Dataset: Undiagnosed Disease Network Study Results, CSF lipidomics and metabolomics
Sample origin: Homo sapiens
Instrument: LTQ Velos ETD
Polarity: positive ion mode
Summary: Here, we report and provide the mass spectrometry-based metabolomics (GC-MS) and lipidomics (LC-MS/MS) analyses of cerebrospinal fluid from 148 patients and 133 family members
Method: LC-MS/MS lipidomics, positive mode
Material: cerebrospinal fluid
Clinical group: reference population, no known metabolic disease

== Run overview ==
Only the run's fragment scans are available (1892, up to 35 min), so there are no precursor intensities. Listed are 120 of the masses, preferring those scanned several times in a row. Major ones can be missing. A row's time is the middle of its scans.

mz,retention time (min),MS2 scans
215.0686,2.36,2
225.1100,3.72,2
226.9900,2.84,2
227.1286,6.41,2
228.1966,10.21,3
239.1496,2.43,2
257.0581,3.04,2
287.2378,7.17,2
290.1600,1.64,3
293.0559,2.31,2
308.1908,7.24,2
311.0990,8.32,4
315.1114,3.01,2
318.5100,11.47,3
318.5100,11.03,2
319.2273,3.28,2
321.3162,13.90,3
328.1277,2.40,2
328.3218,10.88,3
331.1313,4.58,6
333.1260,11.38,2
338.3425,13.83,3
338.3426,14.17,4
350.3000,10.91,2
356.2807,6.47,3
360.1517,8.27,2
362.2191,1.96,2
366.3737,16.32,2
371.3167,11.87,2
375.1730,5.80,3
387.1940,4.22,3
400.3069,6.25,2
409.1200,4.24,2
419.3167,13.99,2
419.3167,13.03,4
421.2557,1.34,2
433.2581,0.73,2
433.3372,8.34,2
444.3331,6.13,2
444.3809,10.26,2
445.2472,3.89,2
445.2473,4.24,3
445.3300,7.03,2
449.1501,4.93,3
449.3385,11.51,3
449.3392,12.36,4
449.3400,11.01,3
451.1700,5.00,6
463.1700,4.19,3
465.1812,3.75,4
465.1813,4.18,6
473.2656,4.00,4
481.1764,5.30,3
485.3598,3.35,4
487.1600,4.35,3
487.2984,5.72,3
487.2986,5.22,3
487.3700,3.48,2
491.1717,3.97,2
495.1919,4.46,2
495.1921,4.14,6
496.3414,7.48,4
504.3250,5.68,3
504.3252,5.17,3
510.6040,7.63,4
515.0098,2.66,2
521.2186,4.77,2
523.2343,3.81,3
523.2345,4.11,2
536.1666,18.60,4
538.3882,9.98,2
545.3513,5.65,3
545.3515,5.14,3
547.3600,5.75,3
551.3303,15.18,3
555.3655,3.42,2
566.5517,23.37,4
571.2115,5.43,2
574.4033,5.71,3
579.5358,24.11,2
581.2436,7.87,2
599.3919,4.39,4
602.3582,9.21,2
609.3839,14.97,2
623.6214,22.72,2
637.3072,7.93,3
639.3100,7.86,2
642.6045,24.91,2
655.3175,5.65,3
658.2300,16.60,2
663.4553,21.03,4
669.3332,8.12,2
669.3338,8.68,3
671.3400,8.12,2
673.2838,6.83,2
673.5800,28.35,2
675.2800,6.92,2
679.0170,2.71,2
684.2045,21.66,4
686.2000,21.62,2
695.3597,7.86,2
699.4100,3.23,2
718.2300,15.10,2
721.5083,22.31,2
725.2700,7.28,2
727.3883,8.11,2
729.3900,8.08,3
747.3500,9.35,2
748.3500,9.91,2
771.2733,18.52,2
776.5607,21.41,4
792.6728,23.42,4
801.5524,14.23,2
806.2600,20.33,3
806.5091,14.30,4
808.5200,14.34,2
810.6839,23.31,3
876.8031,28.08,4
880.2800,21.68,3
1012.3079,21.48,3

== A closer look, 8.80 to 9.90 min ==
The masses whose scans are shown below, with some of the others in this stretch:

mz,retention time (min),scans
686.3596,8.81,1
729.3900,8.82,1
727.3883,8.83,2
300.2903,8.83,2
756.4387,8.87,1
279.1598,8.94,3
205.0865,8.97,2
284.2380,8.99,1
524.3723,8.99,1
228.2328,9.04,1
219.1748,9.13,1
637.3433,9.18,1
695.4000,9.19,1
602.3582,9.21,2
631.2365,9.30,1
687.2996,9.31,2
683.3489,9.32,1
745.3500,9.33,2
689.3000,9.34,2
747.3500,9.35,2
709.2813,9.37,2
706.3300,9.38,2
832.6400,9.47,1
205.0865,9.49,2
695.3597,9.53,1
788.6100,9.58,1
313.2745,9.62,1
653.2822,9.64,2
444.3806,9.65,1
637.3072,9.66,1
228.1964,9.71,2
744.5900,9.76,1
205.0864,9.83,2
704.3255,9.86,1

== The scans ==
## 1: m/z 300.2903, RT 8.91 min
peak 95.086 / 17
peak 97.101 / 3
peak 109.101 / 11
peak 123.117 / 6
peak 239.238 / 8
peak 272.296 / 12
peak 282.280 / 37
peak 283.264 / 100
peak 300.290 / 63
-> [M+H]+ of C18H37NO2; probably Palmitoylethanolamide, CCCCCCCCCCCCCCCC(=O)NCCO or a near isomer. Class: Organonitrogen compounds.
Fragment ions:
  95.086 C7H11+
  109.101 C8H13+
  123.117 C9H15+
  239.238 C16H31O+
  272.296 C17H38NO+
  282.280 C18H36NO+
  283.264 C18H35O2+
  300.290 C18H38NO2+ (precursor)

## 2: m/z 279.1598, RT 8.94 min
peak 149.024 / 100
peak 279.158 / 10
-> Tentatively Dibutyl phthalate, CCCCOC(=O)c1ccccc1C(=O)OCCCC or a related isomer (C16H22O4, [M+H]+). Class: Benzene and substituted derivatives.
Fragment ions:
  149.024 C8H5O3+
  279.158 C16H23O4+ (precursor)

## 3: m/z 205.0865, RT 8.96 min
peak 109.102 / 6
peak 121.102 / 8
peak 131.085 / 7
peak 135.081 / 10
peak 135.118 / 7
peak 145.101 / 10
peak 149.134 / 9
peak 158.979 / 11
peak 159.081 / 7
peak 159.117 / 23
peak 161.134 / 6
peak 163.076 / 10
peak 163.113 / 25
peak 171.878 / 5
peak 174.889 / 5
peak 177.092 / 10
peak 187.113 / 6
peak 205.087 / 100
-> Tentative composition C12H13O3+.

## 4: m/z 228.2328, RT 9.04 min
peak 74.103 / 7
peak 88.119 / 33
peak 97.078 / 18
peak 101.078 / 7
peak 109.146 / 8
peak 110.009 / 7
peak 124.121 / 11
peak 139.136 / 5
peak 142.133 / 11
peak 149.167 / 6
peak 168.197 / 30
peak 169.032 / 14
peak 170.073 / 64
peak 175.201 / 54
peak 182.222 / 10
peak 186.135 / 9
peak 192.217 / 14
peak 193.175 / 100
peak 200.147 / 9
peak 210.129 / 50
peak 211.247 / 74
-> Tentative composition C14H30NO+. A better scan would help confirm this.

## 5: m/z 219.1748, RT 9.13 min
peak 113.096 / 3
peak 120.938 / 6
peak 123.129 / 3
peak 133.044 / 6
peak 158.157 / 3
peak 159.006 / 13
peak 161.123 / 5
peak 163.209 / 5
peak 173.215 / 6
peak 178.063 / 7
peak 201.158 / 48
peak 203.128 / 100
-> Tentative composition C15H23O+. A better scan would help confirm this.

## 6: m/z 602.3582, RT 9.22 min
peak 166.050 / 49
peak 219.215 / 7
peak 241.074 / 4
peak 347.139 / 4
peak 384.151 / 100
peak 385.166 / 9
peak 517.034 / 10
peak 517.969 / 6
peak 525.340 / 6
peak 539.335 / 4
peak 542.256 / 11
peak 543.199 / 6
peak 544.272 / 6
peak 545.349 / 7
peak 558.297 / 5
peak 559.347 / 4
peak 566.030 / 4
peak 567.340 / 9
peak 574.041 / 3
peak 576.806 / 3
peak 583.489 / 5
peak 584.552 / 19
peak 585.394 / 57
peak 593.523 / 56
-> Composition C34H49N3NaO5+; not identified further. A better scan would help confirm this.

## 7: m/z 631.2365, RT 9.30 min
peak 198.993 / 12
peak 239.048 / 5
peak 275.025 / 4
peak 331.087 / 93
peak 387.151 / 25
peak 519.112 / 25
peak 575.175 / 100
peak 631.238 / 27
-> Mass differences fit C4H8 to 575.175. Candidate ion formulas, none certain: C36H41O6P2+, score 0.10.

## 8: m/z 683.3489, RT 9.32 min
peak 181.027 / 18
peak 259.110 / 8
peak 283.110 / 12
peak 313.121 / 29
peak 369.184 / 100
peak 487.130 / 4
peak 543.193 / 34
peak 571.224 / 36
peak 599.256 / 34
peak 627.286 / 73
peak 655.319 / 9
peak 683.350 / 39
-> Tentative composition C35H57O9P2+. This ion alone may not settle the call.
Fragment ions:
  181.027 C5H10O5P+
  259.110 C12H20O4P+
  283.110 C14H20O4P+
  313.121 C15H22O5P+
  369.184 C19H30O5P+
  543.193 C25H37O9P2+
  571.224 C27H41O9P2+
  599.256 C29H45O9P2+
  627.286 C31H49O9P2+
  655.319 C33H53O9P2+
  683.350 C35H57O9P2+ (precursor)

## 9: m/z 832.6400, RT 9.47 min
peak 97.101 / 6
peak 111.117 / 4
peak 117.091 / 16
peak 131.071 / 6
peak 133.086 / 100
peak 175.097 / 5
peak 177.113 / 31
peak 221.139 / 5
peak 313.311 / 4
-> Tentatively CCCCCCCCCCCCCCCCOCCOCCOCCOCCOCCOCCOCCOCCOCCOCCOCCOCCOCCO or a related isomer (C42H86O14, [M+NH4]+). Class: Organooxygen compounds.
Fragment ions:
  97.101 C7H13+
  111.117 C8H15+
  117.091 C6H13O2+
  131.071 C6H11O3+
  133.086 C6H13O3+
  175.097 C8H15O4+
  177.113 C8H17O4+
  221.139 C10H21O5+

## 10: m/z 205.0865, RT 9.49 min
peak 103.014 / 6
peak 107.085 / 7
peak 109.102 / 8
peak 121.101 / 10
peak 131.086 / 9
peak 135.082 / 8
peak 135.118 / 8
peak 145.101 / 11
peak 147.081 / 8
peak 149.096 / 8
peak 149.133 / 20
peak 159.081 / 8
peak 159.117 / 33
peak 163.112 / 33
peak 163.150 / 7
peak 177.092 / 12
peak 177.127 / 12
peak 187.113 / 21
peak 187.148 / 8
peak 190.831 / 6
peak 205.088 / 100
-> Composition C12H13O3+; not identified further. A better scan would help confirm this.

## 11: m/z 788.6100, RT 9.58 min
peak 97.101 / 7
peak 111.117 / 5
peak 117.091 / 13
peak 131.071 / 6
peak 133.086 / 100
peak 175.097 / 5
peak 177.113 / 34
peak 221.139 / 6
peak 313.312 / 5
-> Tentatively CCCCCCCCCCCCCCCCOCCOCCOCCOCCOCCOCCOCCOCCOCCOCCOCCOCCO or a related isomer (C40H82O13, [M+NH4]+). Class: Organooxygen compounds.
Fragment ions:
  97.101 C7H13+
  111.117 C8H15+
  117.091 C6H13O2+
  131.071 C6H11O3+
  133.086 C6H13O3+
  175.097 C8H15O4+
  177.113 C8H17O4+
  221.139 C10H21O5+
  313.312 C20H41O2+

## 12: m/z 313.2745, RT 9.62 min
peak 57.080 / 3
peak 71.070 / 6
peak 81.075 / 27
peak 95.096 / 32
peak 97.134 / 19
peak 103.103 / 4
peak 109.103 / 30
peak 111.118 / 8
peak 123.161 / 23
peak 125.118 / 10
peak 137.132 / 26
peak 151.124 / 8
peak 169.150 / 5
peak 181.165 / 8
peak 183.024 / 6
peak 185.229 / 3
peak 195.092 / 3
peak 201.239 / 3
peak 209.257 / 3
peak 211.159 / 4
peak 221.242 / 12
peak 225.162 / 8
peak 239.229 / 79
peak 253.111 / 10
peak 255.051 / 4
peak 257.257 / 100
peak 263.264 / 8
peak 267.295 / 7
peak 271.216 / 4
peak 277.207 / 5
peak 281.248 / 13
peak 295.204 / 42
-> Tentative composition C19H37O3+. A better scan would help confirm this.

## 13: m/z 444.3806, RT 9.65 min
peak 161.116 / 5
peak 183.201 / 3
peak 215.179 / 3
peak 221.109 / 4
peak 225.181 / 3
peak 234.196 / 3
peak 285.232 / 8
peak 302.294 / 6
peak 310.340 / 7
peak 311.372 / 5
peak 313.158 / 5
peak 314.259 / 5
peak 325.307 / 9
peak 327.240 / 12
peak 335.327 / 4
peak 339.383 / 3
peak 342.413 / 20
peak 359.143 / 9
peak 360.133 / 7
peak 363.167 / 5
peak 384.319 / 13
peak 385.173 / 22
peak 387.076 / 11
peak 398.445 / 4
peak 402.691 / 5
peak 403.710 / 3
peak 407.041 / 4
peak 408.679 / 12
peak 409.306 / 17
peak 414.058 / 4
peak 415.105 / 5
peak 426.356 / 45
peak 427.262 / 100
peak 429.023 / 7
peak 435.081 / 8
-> Tentative composition C24H50N3O4+. A better scan would help confirm this. Much of the strong signal is not assigned to this ion.

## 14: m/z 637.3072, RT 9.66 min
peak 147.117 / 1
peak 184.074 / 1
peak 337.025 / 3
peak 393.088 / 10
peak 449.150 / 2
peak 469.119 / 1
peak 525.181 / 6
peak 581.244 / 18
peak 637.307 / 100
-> Mass differences fit C4H8 to 581.244. Candidate ion formulas, none certain: C29H49O15+, score 0.89. Top candidate: [M+H]+ of C29H48O15. Under C29H49O15+: peaks explained: 581.244 C25H41O15+, 525.181 C21H33O15+, 469.119 C17H25O15+, 449.150 C15H29O15+, 393.088 C11H21O15+, 147.117 C11H15+.

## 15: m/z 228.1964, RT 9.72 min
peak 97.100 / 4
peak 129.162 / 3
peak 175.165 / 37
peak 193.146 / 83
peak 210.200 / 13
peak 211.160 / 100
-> Tentative composition C13H26NO2+. A better scan would help confirm this. Much of the strong signal is not assigned to this ion.

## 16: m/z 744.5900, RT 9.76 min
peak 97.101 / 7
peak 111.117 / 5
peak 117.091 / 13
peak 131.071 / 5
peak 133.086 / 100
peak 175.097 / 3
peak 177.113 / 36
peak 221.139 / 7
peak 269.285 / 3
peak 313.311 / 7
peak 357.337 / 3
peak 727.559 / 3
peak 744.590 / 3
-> Candidate ion formulas, none certain: C42H83NO7P+, score 0.70; C44H78N3O6+, score 0.11. Top candidate: [M+H]+ of C42H82NO7P. Under C42H83NO7P+: fragments: 313.311 C20H41O2+, 131.071 C6H11O3+, 117.091 C6H13O2+, 111.117 C8H15+, 97.101 C7H13+.

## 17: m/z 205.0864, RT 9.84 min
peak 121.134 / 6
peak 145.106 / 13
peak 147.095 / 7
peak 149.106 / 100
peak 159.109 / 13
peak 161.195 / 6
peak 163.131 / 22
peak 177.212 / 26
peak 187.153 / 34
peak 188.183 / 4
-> Tentative composition C12H13O3+. A better scan would help confirm this. Much of the strong signal is not assigned to this ion.

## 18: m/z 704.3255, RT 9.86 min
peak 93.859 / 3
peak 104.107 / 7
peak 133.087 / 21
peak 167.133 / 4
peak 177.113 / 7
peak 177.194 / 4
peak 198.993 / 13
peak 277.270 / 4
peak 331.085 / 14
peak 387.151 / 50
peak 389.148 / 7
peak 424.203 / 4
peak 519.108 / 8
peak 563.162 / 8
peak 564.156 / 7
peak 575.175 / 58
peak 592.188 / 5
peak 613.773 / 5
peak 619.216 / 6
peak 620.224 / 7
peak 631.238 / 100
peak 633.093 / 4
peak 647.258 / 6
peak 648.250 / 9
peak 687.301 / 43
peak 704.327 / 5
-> Mass differences fit NH3 to 687.301. By mass alone: 133.087 C6H13O3+. Often a marker: 133.087 (polyethylene glycol unit); isomers are possible.

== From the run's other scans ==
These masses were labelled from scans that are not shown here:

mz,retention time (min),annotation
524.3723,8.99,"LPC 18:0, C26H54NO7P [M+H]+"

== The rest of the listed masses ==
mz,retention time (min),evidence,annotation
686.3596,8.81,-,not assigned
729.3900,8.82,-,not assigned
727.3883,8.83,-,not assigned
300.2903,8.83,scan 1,"likely Palmitoylethanolamide or an isomer, C18H37NO2 [M+H]+"
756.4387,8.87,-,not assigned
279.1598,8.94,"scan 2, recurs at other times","tentatively Dibutyl phthalate or an isomer, C16H22O4 [M+H]+, usually a lab contaminant (perhaps background, or a peak's tail)"
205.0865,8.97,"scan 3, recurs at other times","tentatively C12H13O3+ (perhaps background, or a peak's tail)"
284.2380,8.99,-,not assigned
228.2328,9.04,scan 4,tentatively C14H30NO+
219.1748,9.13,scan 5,tentatively C15H23O+
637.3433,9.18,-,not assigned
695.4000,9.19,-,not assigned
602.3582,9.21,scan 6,probably C34H49N3NaO5+
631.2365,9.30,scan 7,not assigned
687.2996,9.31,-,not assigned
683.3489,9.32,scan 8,tentatively C35H57O9P2+
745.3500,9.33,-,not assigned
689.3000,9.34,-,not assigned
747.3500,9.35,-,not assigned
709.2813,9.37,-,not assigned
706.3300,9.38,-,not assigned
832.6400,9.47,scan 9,"tentatively CCCCCCCCCCCCCCCCOCCOCCOCCOCCOCCOCCOCCOCCOCCOCCOCCOCCOCCO or an isomer, C42H86O14 [M+NH4]+, usually a lab contaminant"
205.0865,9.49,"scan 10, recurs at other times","probably C12H13O3+ (perhaps background, or a peak's tail)"
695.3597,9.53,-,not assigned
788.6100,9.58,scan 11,"tentatively CCCCCCCCCCCCCCCCOCCOCCOCCOCCOCCOCCOCCOCCOCCOCCOCCOCCO or an isomer, C40H82O13 [M+NH4]+, usually a lab contaminant"
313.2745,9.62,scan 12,tentatively C19H37O3+
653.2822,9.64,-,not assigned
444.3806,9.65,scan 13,tentatively C24H50N3O4+ (the spectrum may be mixed)
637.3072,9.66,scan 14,not assigned
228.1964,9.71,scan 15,tentatively C13H26NO2+ (the spectrum may be mixed)
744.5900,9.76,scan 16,not assigned
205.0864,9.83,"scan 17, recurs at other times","tentatively C12H13O3+ (the spectrum may be mixed) (perhaps background, or a peak's tail)"
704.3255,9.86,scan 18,not assigned